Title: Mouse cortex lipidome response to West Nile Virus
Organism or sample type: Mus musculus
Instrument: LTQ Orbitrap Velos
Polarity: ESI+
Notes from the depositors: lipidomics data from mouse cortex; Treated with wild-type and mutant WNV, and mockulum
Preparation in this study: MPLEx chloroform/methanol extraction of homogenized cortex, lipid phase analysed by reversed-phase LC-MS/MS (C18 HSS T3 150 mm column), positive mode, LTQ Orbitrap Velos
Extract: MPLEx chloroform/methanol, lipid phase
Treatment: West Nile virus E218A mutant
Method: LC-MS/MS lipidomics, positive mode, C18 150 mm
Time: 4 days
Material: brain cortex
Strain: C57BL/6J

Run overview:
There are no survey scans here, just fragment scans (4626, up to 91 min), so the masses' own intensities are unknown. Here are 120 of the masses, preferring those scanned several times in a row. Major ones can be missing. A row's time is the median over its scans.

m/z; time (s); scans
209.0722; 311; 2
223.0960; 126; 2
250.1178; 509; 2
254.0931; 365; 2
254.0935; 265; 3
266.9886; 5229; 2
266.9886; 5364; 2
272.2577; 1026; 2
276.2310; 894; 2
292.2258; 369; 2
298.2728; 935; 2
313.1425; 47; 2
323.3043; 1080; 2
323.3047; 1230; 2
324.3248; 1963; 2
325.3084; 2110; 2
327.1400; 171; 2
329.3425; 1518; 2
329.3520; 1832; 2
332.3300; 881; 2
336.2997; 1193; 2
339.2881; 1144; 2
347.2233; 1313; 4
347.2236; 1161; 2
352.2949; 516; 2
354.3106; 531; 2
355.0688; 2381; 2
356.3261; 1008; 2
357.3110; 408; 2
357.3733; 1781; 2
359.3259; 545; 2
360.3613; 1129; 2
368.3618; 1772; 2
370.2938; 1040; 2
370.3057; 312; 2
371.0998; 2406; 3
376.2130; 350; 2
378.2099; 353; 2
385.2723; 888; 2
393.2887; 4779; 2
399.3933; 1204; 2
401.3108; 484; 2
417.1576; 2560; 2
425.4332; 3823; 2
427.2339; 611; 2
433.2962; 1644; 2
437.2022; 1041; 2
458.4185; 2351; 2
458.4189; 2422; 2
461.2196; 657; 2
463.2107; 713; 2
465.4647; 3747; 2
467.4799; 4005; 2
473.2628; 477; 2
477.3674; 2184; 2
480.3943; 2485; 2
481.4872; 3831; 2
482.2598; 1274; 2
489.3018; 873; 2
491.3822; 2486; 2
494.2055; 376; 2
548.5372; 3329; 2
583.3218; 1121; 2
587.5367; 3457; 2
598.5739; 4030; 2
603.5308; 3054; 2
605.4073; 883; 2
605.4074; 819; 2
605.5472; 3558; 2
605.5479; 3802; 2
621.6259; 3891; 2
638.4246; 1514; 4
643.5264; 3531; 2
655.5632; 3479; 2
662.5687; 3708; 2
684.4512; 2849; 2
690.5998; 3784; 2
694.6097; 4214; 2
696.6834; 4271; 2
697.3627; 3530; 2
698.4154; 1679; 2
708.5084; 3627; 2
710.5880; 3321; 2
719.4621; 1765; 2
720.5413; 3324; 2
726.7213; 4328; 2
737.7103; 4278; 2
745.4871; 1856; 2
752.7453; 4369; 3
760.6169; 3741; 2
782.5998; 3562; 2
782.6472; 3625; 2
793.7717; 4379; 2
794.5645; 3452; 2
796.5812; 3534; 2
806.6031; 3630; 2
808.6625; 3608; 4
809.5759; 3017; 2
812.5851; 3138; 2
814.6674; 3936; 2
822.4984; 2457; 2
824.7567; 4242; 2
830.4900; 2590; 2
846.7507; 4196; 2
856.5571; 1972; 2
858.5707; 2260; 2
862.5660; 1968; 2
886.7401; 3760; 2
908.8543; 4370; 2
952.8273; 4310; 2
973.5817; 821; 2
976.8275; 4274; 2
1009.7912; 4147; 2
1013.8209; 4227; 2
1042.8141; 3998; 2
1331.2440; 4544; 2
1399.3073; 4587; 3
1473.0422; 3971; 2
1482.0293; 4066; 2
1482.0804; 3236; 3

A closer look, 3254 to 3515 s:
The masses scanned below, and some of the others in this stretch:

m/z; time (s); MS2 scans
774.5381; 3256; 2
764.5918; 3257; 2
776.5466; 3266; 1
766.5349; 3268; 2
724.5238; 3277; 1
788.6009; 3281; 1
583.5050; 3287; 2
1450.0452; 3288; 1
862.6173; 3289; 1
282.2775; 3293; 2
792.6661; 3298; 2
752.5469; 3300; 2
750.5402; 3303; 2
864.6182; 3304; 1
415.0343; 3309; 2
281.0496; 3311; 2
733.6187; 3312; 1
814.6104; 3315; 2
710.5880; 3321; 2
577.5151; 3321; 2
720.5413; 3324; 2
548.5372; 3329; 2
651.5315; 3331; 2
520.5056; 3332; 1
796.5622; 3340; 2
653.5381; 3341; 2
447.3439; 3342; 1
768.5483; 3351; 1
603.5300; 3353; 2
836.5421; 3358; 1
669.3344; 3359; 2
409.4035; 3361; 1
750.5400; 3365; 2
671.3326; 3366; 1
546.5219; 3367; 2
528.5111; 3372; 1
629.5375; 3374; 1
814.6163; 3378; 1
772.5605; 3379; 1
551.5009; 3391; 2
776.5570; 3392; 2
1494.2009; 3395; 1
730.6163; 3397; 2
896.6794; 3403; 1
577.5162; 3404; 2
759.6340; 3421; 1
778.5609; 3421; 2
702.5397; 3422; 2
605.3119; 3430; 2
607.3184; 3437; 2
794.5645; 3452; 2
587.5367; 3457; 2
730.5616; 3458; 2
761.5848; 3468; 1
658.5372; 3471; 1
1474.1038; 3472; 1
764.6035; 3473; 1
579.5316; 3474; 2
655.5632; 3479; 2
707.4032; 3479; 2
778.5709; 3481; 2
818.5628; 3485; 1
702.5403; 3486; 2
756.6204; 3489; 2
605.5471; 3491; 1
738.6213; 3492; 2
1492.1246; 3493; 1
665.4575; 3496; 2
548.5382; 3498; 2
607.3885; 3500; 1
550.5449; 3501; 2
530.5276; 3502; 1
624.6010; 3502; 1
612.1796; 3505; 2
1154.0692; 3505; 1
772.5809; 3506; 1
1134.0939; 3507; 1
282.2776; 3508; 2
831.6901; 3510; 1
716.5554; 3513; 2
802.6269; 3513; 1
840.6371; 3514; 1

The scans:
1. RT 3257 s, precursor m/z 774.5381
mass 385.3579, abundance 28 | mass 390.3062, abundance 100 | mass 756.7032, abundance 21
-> Ion formula probably C45H77NO7P+. This scan alone may not settle the call.

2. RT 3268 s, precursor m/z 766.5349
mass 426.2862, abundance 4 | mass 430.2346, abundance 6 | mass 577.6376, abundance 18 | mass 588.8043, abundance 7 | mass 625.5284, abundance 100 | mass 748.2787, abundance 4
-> Probably PE 38:4;O, C43H78NO9P, as [M+H-H2O]+. Estimated probability 0.72.
Peaks: 430.2346: C21H37NO6P+ | 625.5284: C38H74O4P+

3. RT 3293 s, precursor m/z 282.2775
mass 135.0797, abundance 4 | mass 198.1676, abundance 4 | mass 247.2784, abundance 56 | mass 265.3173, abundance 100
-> Ion formula C18H36NO+; adduct and structure open. This scan alone may not settle the call. Some main peaks are unassigned, so the spectrum may be mixed.

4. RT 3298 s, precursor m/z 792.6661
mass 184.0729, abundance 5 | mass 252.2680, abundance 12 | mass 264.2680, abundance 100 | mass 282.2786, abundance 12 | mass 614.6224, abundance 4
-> Tentatively the lipid HexCer 42:2;O2 (C48H91NO8, [M+H-H2O]+). Estimated probability 0.55.
Peaks: 252.2680: C17H34N+ | 264.2680: C18H34N+ | 282.2786: C18H36NO+

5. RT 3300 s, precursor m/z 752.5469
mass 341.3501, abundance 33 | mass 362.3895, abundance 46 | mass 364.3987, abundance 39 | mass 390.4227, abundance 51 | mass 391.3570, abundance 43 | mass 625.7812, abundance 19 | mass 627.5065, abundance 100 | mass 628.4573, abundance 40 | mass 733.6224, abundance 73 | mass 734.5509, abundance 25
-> Ion formula probably C43H77NO7P+. What was isolated is the M+2 isotope of that ion.

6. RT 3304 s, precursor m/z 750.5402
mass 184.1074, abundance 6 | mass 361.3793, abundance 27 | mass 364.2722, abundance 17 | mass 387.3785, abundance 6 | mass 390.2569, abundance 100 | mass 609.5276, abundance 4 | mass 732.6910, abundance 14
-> Ion formula probably C43H77NO7P+. This scan alone may not settle the call.

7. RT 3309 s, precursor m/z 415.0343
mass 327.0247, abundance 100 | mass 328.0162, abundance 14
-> Reads as inorganic or metal-containing ion. This scan alone may not settle the call. Estimated probability 0.78.

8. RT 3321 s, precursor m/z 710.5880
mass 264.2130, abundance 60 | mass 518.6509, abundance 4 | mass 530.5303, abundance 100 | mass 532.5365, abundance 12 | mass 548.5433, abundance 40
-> Ion formula probably C42H80NO7+. This scan alone may not settle the call.

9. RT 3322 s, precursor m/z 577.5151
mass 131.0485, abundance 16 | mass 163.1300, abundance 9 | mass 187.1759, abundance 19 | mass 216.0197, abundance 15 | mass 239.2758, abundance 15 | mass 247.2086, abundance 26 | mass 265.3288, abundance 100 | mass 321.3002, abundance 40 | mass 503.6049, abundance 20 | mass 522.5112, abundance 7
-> Ion formula C37H69O4+; adduct and structure open. This scan alone may not settle the call.

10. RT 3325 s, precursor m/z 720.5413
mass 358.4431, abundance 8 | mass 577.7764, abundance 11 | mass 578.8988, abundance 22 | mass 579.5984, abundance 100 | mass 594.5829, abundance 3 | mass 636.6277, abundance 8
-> Ion formula probably C39H77NO8P+. What was isolated is the M+2 isotope of that ion.

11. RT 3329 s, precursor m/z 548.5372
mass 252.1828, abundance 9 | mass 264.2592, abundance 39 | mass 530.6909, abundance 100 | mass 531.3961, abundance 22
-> Ion formula C36H70NO2+; adduct and structure open. This scan alone may not settle the call. Some main peaks are unassigned, so the spectrum may be mixed.

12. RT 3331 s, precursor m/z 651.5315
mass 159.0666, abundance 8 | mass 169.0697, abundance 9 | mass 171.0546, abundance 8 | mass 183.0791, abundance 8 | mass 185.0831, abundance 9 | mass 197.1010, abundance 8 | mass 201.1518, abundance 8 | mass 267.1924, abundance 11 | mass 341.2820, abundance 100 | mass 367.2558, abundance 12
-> C43H71O4+; most likely C43H72O5 as [M+H-H2O]+. No structure assigned. This scan alone may not settle the call. Estimated probability 0.88.
Peaks: 341.2820: C24H37O+

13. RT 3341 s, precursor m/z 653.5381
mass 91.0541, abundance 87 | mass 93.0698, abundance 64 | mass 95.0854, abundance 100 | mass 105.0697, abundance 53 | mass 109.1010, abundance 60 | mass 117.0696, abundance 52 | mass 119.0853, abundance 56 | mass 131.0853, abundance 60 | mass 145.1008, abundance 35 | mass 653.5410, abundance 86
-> Small ions: 145.1008 C11H13+, 131.0853 C10H11+, 119.0853 C9H11+, 117.0696 C9H9+, 109.1010 C8H13+, 105.0697 C8H9+, 95.0854 C7H11+, 93.0698 C7H9+, 91.0541 C7H7+. Often a marker: 91.0541 (benzyl or tropylium); isomers are possible.

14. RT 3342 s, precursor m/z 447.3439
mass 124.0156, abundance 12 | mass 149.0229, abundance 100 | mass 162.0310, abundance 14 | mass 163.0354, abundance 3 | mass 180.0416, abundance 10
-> Tentatively Didecyl phthalate, CCCCCCCCCCOC(=O)c1ccccc1C(=O)OCCCCCCCCCC or a related isomer (C28H46O4, [M+H]+). Estimated probability 0.53.
Peaks: 124.0156: C6H4O3+• | 149.0229: C8H5O3+ | 162.0310: C9H6O3+•

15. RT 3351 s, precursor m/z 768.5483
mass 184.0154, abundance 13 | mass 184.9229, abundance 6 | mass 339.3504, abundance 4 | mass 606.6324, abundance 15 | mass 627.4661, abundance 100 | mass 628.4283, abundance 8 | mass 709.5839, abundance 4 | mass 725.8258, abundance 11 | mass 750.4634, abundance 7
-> Ion formula probably C41H80NNaO8P+.

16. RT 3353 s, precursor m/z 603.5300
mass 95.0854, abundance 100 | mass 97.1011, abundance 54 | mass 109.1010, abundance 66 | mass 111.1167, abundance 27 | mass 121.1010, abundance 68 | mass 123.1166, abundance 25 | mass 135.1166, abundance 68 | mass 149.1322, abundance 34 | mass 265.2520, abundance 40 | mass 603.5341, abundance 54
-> C39H71O4+; most likely C39H72O5 as [M+H-H2O]+. No structure assigned. Estimated probability 0.96. Class: Glycerolipids.
Peaks: 95.0854: C7H11+ | 97.1011: C7H13+ | 109.1010: C8H13+ | 111.1167: C8H15+ | 121.1010: C9H13+ | 123.1166: C9H15+ | 135.1166: C10H15+ | 149.1322: C11H17+ | 265.2520: C18H33O+ | 603.5341: precursor

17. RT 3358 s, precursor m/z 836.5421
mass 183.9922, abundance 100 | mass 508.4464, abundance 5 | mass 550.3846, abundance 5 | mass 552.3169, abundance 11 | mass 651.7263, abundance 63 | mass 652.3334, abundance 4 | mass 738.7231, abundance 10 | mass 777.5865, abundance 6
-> Ion formula probably C46H79NO10P+. This scan alone may not settle the call. Estimated probability 0.71.
Peaks: 183.9922: C7H5O4P+• | 508.4464: C28H63NO4P+ | 550.3846: C28H57NO7P+

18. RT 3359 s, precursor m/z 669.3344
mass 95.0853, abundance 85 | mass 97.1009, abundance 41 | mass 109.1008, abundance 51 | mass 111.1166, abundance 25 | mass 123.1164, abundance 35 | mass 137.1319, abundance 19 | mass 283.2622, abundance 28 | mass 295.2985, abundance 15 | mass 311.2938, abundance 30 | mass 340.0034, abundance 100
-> Small ions: 137.1319 C10H17+, 123.1164 C9H15+, 111.1166 C8H15+, 109.1008 C8H13+, 97.1009 C7H13+, 95.0853 C7H11+. Formula candidates: C32H55NaO11P+ 0.45.

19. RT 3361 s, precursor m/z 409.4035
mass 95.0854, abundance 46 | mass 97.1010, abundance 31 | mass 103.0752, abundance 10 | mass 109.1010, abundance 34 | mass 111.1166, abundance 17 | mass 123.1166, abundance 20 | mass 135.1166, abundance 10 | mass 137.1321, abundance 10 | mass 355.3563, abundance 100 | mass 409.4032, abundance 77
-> Formula candidates: C27H53O2+ 0.65. If right, neutral C27H52O2, [M+H]+. Assuming C27H53O2+: fragment formulas: 355.3563 C23H47O2+, 137.1321 C10H17+, 135.1166 C10H15+, 123.1166 C9H15+, 111.1166 C8H15+, 109.1010 C8H13+, 103.0752 C5H11O2+, 97.1010 C7H13+, 95.0854 C7H11+.

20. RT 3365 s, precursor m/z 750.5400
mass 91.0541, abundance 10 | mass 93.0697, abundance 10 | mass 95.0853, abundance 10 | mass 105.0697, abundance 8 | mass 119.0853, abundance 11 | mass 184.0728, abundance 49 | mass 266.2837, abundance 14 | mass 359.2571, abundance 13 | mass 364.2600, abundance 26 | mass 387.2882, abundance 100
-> Ion formula C43H77NO7P+; adduct and structure open. Estimated probability 1.00.
Peaks: 91.0541: C7H7+ | 93.0697: C7H9+ | 95.0853: C7H11+ | 105.0697: C8H9+ | 119.0853: C9H11+ | 184.0728: C5H15NO4P+ | 266.2837: C18H36N+ | 359.2571: C23H35O3+ | 364.2600: C18H39NO4P+ | 387.2882: C25H39O3+

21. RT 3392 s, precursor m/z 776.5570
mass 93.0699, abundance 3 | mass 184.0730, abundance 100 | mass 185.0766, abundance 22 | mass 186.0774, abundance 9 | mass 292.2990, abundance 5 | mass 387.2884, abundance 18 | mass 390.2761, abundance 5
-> Ion formula C45H79NO7P+; adduct and structure open. Estimated probability 0.95. Class: Glycerophospholipids.
Peaks: 184.0730: C5H15NO4P+ | 292.2990: C20H38N+ | 387.2884: C25H39O3+ | 390.2761: C20H41NO4P+

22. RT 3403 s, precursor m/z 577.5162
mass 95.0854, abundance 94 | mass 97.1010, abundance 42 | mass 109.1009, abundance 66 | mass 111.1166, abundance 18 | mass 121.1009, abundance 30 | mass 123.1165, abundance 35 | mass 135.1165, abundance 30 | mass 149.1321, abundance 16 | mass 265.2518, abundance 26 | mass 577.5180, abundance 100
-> Ion formula C37H69O4+; adduct and structure open. Estimated probability 1.00. Class: Glycerolipids.
Peaks: 95.0854: C7H11+ | 97.1010: C7H13+ | 109.1009: C8H13+ | 111.1166: C8H15+ | 121.1009: C9H13+ | 123.1165: C9H15+ | 135.1165: C10H15+ | 149.1321: C11H17+ | 265.2518: C18H33O+ | 577.5180: precursor

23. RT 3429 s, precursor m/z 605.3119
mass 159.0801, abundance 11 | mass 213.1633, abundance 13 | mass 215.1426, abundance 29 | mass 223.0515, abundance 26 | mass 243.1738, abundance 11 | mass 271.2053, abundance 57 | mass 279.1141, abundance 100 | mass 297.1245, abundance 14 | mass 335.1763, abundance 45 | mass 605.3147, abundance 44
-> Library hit: Bis (2,4-di-tert-butylphenyl) pentaerythritol diphosphite; C33H50O6P2; [M+H]+; c1(C(C)(C)C)cc(C(C)(C)C)ccc1OP1OCC2(COP(Oc3ccc(C(C)(C)C)cc3C(C)(C)C)OC2)CO1.
Peaks: 159.0801: C11H11O+ | 213.1633: C16H21+ | 215.1426: C15H19O+ | 223.0515: C11H12O3P+ | 243.1738: C17H23O+ | 271.2053: C19H27O+ | 279.1141: C15H20O3P+ | 335.1763: C19H28O3P+ | 605.3147: precursor

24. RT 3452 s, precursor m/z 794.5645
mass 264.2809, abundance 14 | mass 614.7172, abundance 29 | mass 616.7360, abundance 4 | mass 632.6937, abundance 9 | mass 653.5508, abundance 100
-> Fragments are those of a phosphatidylethanolamine. Mass fits PE 40:5, C45H80NO8P, as [M+H]+.
Peaks: 653.5508: C43H73O4+

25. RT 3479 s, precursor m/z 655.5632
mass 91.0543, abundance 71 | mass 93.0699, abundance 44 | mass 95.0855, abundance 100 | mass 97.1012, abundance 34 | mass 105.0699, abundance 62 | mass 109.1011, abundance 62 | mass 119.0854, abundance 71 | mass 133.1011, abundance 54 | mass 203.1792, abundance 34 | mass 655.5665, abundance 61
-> C43H75O4+; most likely C43H76O5 as [M+H-H2O]+. No structure assigned. Estimated probability 0.97.
Peaks: 91.0543: C7H7+ | 93.0699: C7H9+ | 95.0855: C7H11+ | 97.1012: C7H13+ | 105.0699: C8H9+ | 109.1011: C8H13+ | 119.0854: C9H11+ | 133.1011: C10H13+ | 203.1792: C15H23+ | 655.5665: precursor

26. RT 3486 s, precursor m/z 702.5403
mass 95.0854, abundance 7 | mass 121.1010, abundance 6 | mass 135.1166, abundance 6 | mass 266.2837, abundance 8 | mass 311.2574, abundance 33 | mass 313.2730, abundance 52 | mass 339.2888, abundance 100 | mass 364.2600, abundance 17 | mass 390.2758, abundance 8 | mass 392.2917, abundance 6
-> C39H77NO7P+; most likely C39H76NO7P as [M+H]+. No structure assigned. Estimated probability 0.98.
Peaks: 95.0854: C7H11+ | 121.1010: C9H13+ | 135.1166: C10H15+ | 266.2837: C18H36N+ | 311.2574: C19H35O3+ | 313.2730: C19H37O3+ | 339.2888: C21H39O3+ | 364.2600: C18H39NO4P+ | 390.2758: C20H41NO4P+ | 392.2917: C20H43NO4P+

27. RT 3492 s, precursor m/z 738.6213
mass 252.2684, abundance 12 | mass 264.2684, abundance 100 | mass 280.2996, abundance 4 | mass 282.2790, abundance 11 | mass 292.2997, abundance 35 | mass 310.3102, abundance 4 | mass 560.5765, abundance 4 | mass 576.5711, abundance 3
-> C44H84NO7+; most likely C44H85NO8 as [M+H-H2O]+. No structure assigned. Estimated probability 0.97.
Peaks: 252.2684: C17H34N+ | 264.2684: C18H34N+ | 280.2996: C19H38N+ | 282.2790: C18H36NO+ | 292.2997: C20H38N+ | 560.5765: C38H74NO+

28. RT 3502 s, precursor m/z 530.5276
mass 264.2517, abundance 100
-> Ion formula probably C36H68NO+. This scan alone may not settle the call. Some main peaks are unassigned, so the spectrum may be mixed.

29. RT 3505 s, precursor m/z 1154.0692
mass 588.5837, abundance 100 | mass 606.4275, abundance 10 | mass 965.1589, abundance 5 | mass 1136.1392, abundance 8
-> Ion formula probably C72H142N2NaO6+. Another ion of the same compound would help confirm this. Some main peaks are unassigned, so the spectrum may be mixed.

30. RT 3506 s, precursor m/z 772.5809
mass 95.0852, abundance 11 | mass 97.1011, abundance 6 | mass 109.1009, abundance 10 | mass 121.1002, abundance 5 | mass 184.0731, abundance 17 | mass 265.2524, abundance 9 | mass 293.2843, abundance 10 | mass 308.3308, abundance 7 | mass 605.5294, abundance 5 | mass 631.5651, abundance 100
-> Ion formula C43H83NO8P+; adduct and structure open. Estimated probability 1.00. Class: Glycerophospholipids.
Peaks: 95.0852: C7H11+ | 97.1011: C7H13+ | 109.1009: C8H13+ | 121.1002: C9H13+ | 184.0731: C5H15NO4P+ | 265.2524: C18H33O+ | 293.2843: C20H37O+ | 308.3308: C21H42N+ | 605.5294: C42H69O2+ | 631.5651: C41H75O4+

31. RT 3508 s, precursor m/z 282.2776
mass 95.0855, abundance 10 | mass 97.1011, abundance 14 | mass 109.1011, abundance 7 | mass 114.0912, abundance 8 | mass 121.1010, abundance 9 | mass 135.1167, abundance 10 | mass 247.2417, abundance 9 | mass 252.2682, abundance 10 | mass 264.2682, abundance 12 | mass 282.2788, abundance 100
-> Ion formula C18H36NO+; adduct and structure open. Estimated probability 1.00.
Peaks: 95.0855: C7H11+ | 97.1011: C7H13+ | 109.1011: C8H13+ | 114.0912: C6H12NO+ | 121.1010: C9H13+ | 135.1167: C10H15+ | 247.2417: C18H31+ loss of H2O + NH3 | 252.2682: C17H34N+ loss of CH2O | 264.2682: C18H34N+ loss of H2O | 282.2788: precursor

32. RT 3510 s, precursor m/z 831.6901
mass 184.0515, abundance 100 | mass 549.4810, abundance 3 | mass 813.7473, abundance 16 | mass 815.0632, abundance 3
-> Tentatively the lipid SM 42:1;O3 (C47H95N2O7P, [M+H]+). This scan alone may not settle the call. Estimated probability 0.67.

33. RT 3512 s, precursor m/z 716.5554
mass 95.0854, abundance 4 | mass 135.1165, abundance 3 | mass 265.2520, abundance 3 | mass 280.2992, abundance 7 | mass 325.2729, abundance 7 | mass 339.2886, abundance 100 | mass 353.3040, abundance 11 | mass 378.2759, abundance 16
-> C40H79NO7P+; most likely C40H78NO7P as [M+H]+. No structure assigned. Estimated probability 0.99.
Peaks: 280.2992: C19H38N+ | 325.2729: C20H37O3+ | 339.2886: C21H39O3+ | 353.3040: C22H41O3+ | 378.2759: C19H41NO4P+

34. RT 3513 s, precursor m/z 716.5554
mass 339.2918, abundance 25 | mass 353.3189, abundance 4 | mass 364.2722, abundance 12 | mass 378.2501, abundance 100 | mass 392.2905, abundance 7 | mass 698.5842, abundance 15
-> Ion formula C40H79NO7P+; adduct and structure open. This scan alone may not settle the call.

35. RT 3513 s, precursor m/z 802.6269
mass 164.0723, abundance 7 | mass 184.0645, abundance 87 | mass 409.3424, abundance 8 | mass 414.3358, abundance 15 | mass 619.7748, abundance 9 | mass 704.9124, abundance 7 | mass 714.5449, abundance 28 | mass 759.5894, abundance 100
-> C45H89NO8P+; most likely C45H88NO8P as [M+H]+. No structure assigned. This scan alone may not settle the call. Estimated probability 0.70.
Peaks: 409.3424: C22H50O4P+ | 414.3358: C27H44NO2+ | 714.5449: C40H77NO7P+ loss of C5H12O | 759.5894: C43H84O8P+ loss of C2H5N

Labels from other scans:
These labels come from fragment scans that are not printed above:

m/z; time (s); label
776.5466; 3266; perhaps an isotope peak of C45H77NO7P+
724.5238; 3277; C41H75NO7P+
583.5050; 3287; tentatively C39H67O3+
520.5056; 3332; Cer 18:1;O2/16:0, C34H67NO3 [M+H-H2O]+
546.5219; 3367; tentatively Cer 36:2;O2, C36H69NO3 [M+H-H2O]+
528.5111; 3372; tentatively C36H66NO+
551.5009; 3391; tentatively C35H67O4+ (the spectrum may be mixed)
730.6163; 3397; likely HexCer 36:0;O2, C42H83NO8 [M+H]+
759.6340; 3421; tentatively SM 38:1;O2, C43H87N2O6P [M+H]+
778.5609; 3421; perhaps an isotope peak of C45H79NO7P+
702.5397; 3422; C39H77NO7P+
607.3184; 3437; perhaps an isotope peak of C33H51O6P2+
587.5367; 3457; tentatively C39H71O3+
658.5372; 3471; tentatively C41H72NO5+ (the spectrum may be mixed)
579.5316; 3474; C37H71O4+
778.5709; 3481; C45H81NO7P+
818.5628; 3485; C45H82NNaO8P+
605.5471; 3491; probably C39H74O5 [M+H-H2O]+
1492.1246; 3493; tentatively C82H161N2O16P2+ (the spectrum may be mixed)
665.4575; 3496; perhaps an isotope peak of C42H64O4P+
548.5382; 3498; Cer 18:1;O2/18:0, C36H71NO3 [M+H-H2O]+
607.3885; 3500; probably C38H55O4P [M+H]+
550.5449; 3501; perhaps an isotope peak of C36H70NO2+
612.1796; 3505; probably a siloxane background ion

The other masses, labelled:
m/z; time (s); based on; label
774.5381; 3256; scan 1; tentatively C45H77NO7P+
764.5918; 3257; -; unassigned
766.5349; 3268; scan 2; likely PE 38:4;O, C43H78NO9P [M+H-H2O]+
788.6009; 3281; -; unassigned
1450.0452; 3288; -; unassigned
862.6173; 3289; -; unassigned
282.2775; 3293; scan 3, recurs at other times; probably C18H36NO+ (the spectrum may be mixed) (perhaps background, or a peak's tail)
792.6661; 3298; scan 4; tentatively HexCer 42:2;O2, C48H91NO8 [M+H-H2O]+
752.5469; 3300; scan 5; perhaps an isotope peak of C43H77NO7P+
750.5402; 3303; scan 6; tentatively C43H77NO7P+
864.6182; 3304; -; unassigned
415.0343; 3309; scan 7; probably an inorganic or metal-containing ion
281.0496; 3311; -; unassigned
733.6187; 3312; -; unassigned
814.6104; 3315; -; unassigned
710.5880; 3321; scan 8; tentatively C42H80NO7+
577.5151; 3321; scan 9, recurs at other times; probably C37H69O4+ (perhaps background, or a peak's tail)
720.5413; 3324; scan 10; perhaps an isotope peak of C39H77NO8P+
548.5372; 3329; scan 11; probably C36H70NO2+ (the spectrum may be mixed)
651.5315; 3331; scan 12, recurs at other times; probably C43H72O5 [M+H-H2O]+ (perhaps background, or a peak's tail)
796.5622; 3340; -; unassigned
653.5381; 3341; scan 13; unassigned
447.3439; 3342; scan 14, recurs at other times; tentatively Didecyl phthalate or an isomer, C28H46O4 [M+H]+, usually a lab contaminant (perhaps background, or a peak's tail)
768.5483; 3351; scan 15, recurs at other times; tentatively C41H80NNaO8P+ (perhaps background, or a peak's tail)
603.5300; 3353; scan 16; probably C39H72O5 [M+H-H2O]+
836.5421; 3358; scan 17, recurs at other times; tentatively C46H79NO10P+ (perhaps background, or a peak's tail)
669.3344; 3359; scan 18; unassigned
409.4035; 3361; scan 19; unassigned
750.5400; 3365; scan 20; C43H77NO7P+
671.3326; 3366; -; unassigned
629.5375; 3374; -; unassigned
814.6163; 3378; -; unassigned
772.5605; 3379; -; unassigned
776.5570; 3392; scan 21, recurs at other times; C45H79NO7P+ (perhaps background, or a peak's tail)
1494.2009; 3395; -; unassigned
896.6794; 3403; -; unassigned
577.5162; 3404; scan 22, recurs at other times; C37H69O4+ (perhaps background, or a peak's tail)
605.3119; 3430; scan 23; putatively Bis (2,4-di-tert-butylphenyl) pentaerythritol diphosphite, C33H50O6P2 [M+H]+, usually a lab contaminant
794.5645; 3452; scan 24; PE 40:5, C45H80NO8P [M+H]+
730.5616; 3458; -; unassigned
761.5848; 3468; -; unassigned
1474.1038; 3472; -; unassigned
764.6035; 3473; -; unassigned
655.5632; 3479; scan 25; probably C43H76O5 [M+H-H2O]+
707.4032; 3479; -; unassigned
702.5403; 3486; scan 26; probably C39H76NO7P [M+H]+
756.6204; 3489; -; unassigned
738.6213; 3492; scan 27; probably C44H85NO8 [M+H-H2O]+
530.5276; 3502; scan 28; tentatively C36H68NO+ (the spectrum may be mixed)
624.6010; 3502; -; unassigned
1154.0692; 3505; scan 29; tentatively C72H142N2NaO6+ (the spectrum may be mixed)
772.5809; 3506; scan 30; C43H83NO8P+
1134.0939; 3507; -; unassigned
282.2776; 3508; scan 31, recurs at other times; C18H36NO+ (perhaps background, or a peak's tail)
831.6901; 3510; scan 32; tentatively SM 42:1;O3, C47H95N2O7P [M+H]+
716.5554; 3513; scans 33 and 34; probably C40H78NO7P [M+H]+
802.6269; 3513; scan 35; probably C45H88NO8P [M+H]+
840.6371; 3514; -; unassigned